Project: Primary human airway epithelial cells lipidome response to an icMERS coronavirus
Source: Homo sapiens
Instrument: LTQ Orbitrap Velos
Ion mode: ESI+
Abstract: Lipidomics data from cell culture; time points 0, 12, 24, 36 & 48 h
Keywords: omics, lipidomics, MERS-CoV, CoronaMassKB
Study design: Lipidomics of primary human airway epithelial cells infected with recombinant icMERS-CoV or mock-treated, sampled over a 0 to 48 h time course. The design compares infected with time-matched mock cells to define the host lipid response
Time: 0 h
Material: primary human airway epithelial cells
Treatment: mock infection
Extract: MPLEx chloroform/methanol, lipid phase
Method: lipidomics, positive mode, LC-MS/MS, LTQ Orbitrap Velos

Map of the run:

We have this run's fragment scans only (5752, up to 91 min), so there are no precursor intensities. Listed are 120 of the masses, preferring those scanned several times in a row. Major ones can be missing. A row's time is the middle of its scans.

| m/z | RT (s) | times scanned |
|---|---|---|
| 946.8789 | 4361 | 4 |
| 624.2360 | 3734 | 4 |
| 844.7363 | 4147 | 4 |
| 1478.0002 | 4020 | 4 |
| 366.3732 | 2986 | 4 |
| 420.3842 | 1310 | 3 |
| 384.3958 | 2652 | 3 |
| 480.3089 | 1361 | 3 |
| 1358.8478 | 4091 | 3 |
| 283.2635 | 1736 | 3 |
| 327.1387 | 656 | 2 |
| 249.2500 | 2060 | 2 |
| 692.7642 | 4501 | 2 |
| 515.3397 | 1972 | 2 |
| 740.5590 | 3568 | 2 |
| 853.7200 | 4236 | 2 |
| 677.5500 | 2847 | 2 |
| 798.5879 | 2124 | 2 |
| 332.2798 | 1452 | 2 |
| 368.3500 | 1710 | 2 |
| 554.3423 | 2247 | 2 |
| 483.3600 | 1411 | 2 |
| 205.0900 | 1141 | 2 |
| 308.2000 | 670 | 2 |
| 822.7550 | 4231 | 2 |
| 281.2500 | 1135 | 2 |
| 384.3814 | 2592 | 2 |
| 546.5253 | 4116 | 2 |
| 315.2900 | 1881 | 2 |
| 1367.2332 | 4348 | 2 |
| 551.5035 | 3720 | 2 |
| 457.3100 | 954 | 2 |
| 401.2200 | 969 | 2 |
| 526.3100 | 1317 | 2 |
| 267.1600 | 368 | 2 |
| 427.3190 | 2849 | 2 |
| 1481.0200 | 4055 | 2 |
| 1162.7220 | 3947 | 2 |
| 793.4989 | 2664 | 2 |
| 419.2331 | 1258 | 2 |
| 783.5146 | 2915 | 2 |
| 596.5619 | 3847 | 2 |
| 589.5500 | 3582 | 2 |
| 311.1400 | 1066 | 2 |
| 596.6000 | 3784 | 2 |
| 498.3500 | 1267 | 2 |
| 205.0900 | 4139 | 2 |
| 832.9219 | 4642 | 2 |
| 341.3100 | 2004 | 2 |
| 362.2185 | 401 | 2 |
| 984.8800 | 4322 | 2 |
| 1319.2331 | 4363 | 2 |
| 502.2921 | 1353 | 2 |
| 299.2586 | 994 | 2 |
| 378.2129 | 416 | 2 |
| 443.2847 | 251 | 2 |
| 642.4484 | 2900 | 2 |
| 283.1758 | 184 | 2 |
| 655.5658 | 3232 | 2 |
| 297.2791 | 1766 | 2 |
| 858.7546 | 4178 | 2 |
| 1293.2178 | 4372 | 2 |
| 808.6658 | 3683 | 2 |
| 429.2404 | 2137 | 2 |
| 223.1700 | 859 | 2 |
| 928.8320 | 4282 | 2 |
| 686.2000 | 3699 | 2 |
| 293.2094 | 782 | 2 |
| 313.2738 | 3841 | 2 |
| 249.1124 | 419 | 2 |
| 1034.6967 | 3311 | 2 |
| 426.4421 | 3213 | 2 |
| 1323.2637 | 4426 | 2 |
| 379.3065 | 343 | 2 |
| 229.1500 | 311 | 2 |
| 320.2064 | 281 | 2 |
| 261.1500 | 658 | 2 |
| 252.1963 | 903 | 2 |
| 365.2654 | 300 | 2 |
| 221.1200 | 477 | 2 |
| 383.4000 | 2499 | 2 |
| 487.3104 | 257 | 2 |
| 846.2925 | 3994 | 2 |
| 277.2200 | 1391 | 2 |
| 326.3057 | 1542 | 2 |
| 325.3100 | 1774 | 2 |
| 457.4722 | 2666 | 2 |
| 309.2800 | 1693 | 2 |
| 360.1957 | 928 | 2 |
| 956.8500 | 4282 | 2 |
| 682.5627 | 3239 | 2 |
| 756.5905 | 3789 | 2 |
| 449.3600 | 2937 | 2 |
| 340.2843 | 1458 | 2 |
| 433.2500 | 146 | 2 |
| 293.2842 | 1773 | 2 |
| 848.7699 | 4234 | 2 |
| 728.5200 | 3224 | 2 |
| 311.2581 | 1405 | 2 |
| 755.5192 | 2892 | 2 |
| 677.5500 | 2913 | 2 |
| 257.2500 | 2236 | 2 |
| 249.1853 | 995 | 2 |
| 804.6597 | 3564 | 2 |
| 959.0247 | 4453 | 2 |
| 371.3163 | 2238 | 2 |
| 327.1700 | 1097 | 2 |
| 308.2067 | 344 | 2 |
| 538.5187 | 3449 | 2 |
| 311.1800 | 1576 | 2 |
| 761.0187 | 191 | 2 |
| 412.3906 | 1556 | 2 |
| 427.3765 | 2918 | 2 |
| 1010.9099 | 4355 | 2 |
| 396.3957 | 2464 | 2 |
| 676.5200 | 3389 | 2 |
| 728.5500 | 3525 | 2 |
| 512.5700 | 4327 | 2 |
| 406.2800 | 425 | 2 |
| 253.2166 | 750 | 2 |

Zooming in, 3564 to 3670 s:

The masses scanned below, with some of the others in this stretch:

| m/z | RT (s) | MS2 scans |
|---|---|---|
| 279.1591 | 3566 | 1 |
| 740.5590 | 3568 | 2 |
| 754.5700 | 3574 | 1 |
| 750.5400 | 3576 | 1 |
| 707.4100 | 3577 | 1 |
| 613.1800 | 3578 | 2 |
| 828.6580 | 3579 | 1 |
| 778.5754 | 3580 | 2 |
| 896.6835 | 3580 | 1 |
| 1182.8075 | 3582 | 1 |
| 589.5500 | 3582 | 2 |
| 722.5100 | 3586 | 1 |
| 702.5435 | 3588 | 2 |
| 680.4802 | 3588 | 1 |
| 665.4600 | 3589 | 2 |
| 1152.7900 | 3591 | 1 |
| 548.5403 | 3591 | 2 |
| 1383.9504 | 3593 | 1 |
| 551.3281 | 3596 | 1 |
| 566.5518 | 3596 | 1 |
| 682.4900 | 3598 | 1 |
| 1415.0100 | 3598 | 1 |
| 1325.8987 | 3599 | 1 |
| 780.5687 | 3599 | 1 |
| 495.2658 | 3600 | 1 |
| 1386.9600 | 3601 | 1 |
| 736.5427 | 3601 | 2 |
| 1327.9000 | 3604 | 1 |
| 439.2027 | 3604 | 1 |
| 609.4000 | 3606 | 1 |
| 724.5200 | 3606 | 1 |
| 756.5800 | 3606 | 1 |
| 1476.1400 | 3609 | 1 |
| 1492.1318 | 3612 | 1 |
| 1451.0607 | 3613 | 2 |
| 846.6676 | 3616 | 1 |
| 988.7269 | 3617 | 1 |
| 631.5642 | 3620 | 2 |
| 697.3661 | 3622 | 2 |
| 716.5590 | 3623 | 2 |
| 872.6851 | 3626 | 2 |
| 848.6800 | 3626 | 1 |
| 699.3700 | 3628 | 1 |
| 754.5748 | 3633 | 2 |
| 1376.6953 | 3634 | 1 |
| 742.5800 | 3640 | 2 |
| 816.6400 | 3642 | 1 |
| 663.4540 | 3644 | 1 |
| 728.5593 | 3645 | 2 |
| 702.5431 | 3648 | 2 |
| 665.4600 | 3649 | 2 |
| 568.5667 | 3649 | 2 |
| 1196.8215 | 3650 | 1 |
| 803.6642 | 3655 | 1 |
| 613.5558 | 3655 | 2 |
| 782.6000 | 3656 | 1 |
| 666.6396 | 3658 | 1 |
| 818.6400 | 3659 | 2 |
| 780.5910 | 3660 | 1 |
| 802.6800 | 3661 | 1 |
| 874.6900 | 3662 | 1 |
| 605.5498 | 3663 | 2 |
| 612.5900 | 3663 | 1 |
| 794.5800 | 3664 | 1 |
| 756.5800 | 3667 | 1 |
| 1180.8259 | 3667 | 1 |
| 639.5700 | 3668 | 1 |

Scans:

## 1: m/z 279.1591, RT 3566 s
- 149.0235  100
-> C16H23O4+; most likely C16H22O4 as [M+H]+. No structure assigned. Class: Benzene and substituted derivatives.
Annotated peaks:
149.0235 C8H5O3+

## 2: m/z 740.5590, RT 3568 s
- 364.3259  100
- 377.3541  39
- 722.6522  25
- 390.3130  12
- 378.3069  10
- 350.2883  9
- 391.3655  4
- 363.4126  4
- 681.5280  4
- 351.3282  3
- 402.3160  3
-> Ion formula probably C42H79NO7P+. Class: Glycerophospholipids.
Annotated peaks:
390.3130 C21H45NO3P+

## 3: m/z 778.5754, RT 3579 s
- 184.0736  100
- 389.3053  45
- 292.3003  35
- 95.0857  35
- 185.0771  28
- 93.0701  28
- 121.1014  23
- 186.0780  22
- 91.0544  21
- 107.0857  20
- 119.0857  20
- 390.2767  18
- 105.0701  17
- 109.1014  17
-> Ion formula C45H81NO7P+; adduct and structure open.
Annotated peaks:
91.0544 C7H7+
93.0701 C7H9+
95.0857 C7H11+
105.0701 C8H9+
107.0857 C8H11+
109.1014 C8H13+
119.0857 C9H11+
121.1014 C9H13+
184.0736 C5H15NO4P+
292.3003 C20H38N+
389.3053 C25H41O3+
390.2767 C20H41NO4P+

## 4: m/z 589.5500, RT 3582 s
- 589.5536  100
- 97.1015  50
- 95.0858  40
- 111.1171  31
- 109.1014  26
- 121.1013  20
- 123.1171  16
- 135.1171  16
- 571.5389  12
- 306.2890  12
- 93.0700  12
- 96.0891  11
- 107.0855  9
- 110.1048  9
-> Neutral losses: H2O to 571.5389. Candidate ion formulas, none certain: C34H73N2O5+ 0.70. If right, neutral C34H72N2O5, [M+H]+. Under C34H73N2O5+: assigned ions: 571.5389 C34H71N2O4+, 135.1171 C10H15+, 123.1171 C9H15+, 121.1013 C9H13+, 111.1171 C8H15+, 109.1014 C8H13+, 107.0855 C8H11+, 97.1015 C7H13+, 95.0858 C7H11+, 93.0700 C7H9+.

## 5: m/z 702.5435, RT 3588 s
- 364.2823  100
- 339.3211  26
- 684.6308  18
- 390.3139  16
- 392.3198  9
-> Ion formula probably C39H77NO7P+.

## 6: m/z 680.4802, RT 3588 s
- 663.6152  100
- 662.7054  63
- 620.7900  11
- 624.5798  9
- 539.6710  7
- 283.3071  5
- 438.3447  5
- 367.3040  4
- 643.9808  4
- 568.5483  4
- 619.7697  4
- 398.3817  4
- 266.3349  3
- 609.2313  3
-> Ion formula probably C42H67NO4P+. This ion alone may not settle the call. Much of the strong signal is not assigned to this ion.

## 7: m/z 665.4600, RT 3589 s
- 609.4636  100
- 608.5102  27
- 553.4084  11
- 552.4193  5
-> Ion formula C42H64O4P+; adduct and structure open. What was isolated is the M+2 isotope of that ion.

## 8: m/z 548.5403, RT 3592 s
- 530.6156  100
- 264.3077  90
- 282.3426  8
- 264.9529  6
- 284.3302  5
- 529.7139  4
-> Ion formula C36H70NO2+; adduct and structure open. A better scan would help confirm this. Much of the strong signal is not assigned to this ion.

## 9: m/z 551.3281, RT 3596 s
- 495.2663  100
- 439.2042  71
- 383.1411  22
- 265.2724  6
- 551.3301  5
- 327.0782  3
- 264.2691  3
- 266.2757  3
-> [M+H]+ of C34H47O4P; best candidate, uncertain: bis(2,4-ditert-butylphenyl) phenyl phosphate, CC(C)(C)c1ccc(OP(=O)(Oc2ccccc2)Oc2ccc(C(C)(C)C)cc2C(C)(C)C)c(C(C)(C)C)c1.
Structure candidates for C34H47O4P [M+H]+, most likely first:
bis(2,4-ditert-butylphenyl) phenyl phosphate, CC(C)(C)c1ccc(OP(=O)(Oc2ccccc2)Oc2ccc(C(C)(C)C)cc2C(C)(C)C)c(C(C)(C)C)c1 0.55
something else 0.45
Annotated peaks:
383.1411 C22H24O4P+
439.2042 C26H32O4P+
495.2663 C30H40O4P+ loss of C4H8
551.3301 C34H48O4P+ (precursor)

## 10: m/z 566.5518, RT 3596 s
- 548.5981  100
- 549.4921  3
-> Ion formula probably C36H72NO3+. A better scan would help confirm this. Much of the strong signal is not assigned to this ion.

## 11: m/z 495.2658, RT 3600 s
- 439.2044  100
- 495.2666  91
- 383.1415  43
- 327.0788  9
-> [M+H]+ of C30H39O4P; best candidate, uncertain: tris(4-tert-butylphenyl) phosphate, CC(C)(C)c1ccc(OP(=O)(Oc2ccc(C(C)(C)C)cc2)Oc2ccc(C(C)(C)C)cc2)cc1. Class: Organic phosphoric acids and derivatives.
Structure candidates for C30H39O4P [M+H]+, most likely first:
tris(4-tert-butylphenyl) phosphate, CC(C)(C)c1ccc(OP(=O)(Oc2ccc(C(C)(C)C)cc2)Oc2ccc(C(C)(C)C)cc2)cc1 0.53
Tris(tert-butylphenyl) phosphate, CC(C)(C)c1ccccc1OP(=O)(Oc1ccccc1C(C)(C)C)Oc1ccccc1C(C)(C)C 0.09
tris[4-(2-methylpropyl)phenyl] phosphate, CC(C)Cc1ccc(OP(=O)(Oc2ccc(CC(C)C)cc2)Oc2ccc(CC(C)C)cc2)cc1 0.06
something else 0.32
Annotated peaks:
327.0788 C18H16O4P+
383.1415 C22H24O4P+
439.2044 C26H32O4P+ loss of C4H8
495.2666 C30H40O4P+ (precursor)

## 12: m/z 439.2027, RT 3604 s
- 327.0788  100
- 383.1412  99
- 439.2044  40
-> C26H32O4P+; most likely C26H31O4P as [M+H]+. No structure assigned.
Annotated peaks:
327.0788 C18H16O4P+
383.1412 C22H24O4P+ loss of C4H8
439.2044 C26H32O4P+ (precursor)

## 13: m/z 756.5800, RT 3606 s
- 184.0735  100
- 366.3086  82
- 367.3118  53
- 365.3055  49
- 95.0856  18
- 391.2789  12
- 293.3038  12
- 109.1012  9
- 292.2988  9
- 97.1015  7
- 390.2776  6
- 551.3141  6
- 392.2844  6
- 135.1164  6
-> Fragments with one fitting formula: 135.1164 C10H15+, 109.1012 C8H13+, 97.1015 C7H13+, 95.0856 C7H11+.

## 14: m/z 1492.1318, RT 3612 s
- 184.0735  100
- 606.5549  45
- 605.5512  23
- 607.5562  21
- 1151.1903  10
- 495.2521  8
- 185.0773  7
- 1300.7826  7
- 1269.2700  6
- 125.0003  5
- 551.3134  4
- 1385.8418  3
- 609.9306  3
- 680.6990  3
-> Tentatively the lipid PE 36:1 (C41H80NO8P, [2M+H]+). This ion alone may not settle the call.
Annotated peaks:
125.0003 C2H6O4P+
184.0735 C5H15NO4P+
1151.1903 C75H157NO3P+

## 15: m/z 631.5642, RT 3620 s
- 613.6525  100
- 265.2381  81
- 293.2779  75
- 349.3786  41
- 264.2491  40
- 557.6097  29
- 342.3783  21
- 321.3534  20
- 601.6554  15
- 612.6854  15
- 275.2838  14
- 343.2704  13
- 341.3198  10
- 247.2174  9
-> Ion formula C41H75O4+; adduct and structure open. A better scan would help confirm this. Much of the strong signal is not assigned to this ion.

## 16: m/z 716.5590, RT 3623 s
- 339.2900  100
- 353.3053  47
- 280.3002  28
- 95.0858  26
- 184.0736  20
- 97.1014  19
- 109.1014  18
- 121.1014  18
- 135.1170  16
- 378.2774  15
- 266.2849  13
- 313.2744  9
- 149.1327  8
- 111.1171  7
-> C40H79NO7P+; most likely C40H78NO7P as [M+H]+. No structure assigned. Class: Glycerophospholipids.
Annotated peaks:
95.0858 C7H11+
97.1014 C7H13+
109.1014 C8H13+
111.1171 C8H15+
121.1014 C9H13+
135.1170 C10H15+
149.1327 C11H17+
184.0736 C5H15NO4P+
266.2849 C18H36N+
280.3002 C19H38N+
313.2744 C19H37O3+
339.2900 C21H39O3+
353.3053 C22H41O3+
378.2774 C19H41NO4P+

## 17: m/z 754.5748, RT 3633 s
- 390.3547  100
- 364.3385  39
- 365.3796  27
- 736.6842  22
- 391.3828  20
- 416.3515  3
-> Ion formula C43H81NO7P+; adduct and structure open. A better scan would help confirm this.

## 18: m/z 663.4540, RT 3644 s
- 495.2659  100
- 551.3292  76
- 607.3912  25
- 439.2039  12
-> Likely Tris(2,4-di-tert-butylphenyl)phosphate, CC(C)(C)c1ccc(OP(=O)(Oc2ccc(C(C)(C)C)cc2C(C)(C)C)Oc2ccc(C(C)(C)C)cc2C(C)(C)C)c(C(C)(C)C)c1 (C42H63O4P, [M+H]+). Class: Organic phosphoric acids and derivatives.
Structure candidates for C42H63O4P [M+H]+, most likely first:
Tris(2,4-di-tert-butylphenyl)phosphate, CC(C)(C)c1ccc(OP(=O)(Oc2ccc(C(C)(C)C)cc2C(C)(C)C)Oc2ccc(C(C)(C)C)cc2C(C)(C)C)c(C(C)(C)C)c1 0.80
tris(3,5-ditert-butylphenyl) phosphate, CC(C)(C)c1cc(OP(=O)(Oc2cc(C(C)(C)C)cc(C(C)(C)C)c2)Oc2cc(C(C)(C)C)cc(C(C)(C)C)c2)cc(C(C)(C)C)c1 0.04
something else 0.16
Annotated peaks:
439.2039 C26H32O4P+
495.2659 C30H40O4P+
551.3292 C34H48O4P+
607.3912 C38H56O4P+ loss of C4H8

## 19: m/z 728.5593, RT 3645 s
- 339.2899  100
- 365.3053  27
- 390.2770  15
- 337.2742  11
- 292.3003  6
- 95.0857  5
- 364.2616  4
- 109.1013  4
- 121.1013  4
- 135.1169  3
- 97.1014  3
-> C41H79NO7P+; most likely C41H78NO7P as [M+H]+. No structure assigned. Class: Glycerophospholipids.
Annotated peaks:
95.0857 C7H11+
292.3003 C20H38N+
337.2742 C21H37O3+
339.2899 C21H39O3+
364.2616 C18H39NO4P+
365.3053 C23H41O3+
390.2770 C20H41NO4P+

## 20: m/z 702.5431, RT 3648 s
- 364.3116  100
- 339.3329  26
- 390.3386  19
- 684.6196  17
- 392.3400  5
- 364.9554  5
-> C39H77NO7P+; most likely C39H76NO7P as [M+H]+. No structure assigned. Class: Glycerophospholipids. A better scan would help confirm this.
Annotated peaks:
390.3386 C25H44NO2+

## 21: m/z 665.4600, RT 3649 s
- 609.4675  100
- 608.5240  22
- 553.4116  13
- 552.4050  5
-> Ion formula probably C42H64O4P+. What was isolated is the M+2 isotope of that ion.

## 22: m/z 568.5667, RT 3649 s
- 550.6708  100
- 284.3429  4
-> Ion formula C36H74NO3+; adduct and structure open. Much of the strong signal is not assigned to this ion.

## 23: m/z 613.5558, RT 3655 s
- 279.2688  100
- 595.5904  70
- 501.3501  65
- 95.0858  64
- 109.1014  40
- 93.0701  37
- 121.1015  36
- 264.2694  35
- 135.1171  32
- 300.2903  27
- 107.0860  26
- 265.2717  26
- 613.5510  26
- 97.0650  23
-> Fragments with one fitting formula: 135.1171 C10H15+, 121.1015 C9H13+, 109.1014 C8H13+, 107.0860 C8H11+, 95.0858 C7H11+, 93.0701 C7H9+.

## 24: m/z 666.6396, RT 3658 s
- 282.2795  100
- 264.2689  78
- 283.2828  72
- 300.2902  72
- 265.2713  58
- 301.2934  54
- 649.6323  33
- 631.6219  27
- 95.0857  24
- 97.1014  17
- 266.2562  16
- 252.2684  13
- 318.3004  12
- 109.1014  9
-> Probably Cer 42:1;O3, C42H83NO4, as [M+H]+.
Annotated peaks:
95.0857 C7H11+
97.1014 C7H13+
109.1014 C8H13+
252.2684 C17H34N+
264.2689 C18H34N+
282.2795 C18H36NO+
300.2902 C18H38NO2+
318.3004 C18H40NO3+

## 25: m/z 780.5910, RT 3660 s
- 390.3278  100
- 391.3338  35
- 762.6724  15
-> Ion formula probably C45H83NO7P+.

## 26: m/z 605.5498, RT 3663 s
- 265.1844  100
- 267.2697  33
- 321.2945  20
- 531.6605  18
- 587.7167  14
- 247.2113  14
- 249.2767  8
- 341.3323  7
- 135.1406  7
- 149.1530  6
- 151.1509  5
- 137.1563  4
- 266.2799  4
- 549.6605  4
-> Ion formula C39H73O4+; adduct and structure open. A better scan would help confirm this.

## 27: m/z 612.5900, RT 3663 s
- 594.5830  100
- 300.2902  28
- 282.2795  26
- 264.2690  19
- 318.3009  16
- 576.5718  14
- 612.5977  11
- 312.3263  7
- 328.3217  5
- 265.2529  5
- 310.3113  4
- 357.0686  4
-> C38H78NO4+; most likely C38H77NO4 as [M+H]+. No structure assigned. Class: Sphingolipids.
Annotated peaks:
264.2690 C18H34N+
265.2529 C18H33O+
282.2795 C18H36NO+
300.2902 C18H38NO2+
310.3113 C20H40NO+
312.3263 C20H42NO+
318.3009 C18H40NO3+
328.3217 C20H42NO2+
576.5718 C38H74NO2+ loss of 2 H2O
594.5830 C38H76NO3+ loss of H2O
612.5977 C38H78NO4+ (precursor)

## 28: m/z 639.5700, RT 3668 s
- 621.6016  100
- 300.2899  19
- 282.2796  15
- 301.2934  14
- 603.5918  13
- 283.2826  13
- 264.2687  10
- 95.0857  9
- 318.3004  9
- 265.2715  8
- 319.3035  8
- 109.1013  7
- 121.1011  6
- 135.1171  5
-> Neutral losses: HCl to 603.5918. Fragments with one fitting formula: 121.1011 C9H13+, 109.1013 C8H13+, 95.0857 C7H11+.

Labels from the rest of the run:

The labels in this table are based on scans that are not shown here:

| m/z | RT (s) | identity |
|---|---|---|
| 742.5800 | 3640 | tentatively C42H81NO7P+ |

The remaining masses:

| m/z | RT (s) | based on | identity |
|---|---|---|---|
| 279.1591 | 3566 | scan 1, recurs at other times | probably C16H22O4 [M+H]+ (perhaps background, or a peak's tail) |
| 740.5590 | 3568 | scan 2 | tentatively C42H79NO7P+ |
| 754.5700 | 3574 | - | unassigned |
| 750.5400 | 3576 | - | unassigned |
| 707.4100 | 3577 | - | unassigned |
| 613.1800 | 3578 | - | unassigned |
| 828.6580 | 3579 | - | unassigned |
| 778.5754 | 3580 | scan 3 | C45H81NO7P+ |
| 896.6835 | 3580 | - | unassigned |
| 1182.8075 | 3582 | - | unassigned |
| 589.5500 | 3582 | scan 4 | unassigned |
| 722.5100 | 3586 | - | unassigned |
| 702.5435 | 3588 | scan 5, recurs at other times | tentatively C39H77NO7P+ (perhaps background, or a peak's tail) |
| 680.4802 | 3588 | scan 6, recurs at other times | tentatively C42H67NO4P+ (the spectrum may be mixed) (perhaps background, or a peak's tail) |
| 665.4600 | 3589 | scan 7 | perhaps an isotope peak of C42H64O4P+ |
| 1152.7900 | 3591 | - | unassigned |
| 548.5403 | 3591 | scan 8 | probably C36H70NO2+ (the spectrum may be mixed) |
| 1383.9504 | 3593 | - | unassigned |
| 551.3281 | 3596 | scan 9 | tentatively bis(2,4-ditert-butylphenyl) phenyl phosphate, C34H47O4P [M+H]+, usually a lab contaminant |
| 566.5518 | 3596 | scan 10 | tentatively C36H72NO3+ (the spectrum may be mixed) |
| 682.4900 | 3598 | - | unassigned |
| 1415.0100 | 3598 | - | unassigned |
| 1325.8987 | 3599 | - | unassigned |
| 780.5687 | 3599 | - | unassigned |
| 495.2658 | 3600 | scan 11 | tentatively tris(4-tert-butylphenyl) phosphate, C30H39O4P [M+H]+, usually a lab contaminant |
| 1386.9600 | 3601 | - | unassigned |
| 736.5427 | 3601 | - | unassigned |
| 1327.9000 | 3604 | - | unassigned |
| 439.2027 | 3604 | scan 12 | probably C26H31O4P [M+H]+ |
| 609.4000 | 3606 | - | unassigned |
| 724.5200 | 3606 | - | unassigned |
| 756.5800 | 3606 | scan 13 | unassigned |
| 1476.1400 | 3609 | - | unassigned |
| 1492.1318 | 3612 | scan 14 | tentatively PE 36:1, C41H80NO8P [2M+H]+ |
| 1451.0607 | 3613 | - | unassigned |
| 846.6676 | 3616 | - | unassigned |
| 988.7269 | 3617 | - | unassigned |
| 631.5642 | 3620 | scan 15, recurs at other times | probably C41H75O4+ (the spectrum may be mixed) (perhaps background, or a peak's tail) |
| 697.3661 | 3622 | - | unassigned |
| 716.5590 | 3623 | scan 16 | probably C40H78NO7P [M+H]+ |
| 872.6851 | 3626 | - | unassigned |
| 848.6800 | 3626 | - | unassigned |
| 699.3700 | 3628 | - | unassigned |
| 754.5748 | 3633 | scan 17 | probably C43H81NO7P+ |
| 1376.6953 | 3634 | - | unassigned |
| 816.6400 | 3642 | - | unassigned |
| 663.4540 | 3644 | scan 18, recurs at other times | likely Tris(2,4-di-tert-butylphenyl)phosphate, C42H63O4P [M+H]+, usually a lab contaminant (perhaps background, or a peak's tail) |
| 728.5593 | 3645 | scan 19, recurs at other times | probably C41H78NO7P [M+H]+ (perhaps background, or a peak's tail) |
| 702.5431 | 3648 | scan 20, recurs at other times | probably C39H76NO7P [M+H]+ (perhaps background, or a peak's tail) |
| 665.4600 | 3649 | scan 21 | perhaps an isotope peak of C42H64O4P+ |
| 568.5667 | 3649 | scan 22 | probably C36H74NO3+ (the spectrum may be mixed) |
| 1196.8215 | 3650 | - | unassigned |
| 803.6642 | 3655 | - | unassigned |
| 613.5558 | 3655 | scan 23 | unassigned |
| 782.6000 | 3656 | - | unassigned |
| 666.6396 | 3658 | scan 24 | likely Cer 42:1;O3, C42H83NO4 [M+H]+ |
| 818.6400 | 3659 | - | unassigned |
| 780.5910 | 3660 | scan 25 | tentatively C45H83NO7P+ |
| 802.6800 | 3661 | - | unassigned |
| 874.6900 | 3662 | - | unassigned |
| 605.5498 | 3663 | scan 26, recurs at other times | probably C39H73O4+ (perhaps background, or a peak's tail) |
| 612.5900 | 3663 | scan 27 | probably C38H77NO4 [M+H]+ |
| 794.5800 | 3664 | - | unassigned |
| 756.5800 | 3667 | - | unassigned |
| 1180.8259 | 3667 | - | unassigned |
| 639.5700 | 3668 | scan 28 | unassigned |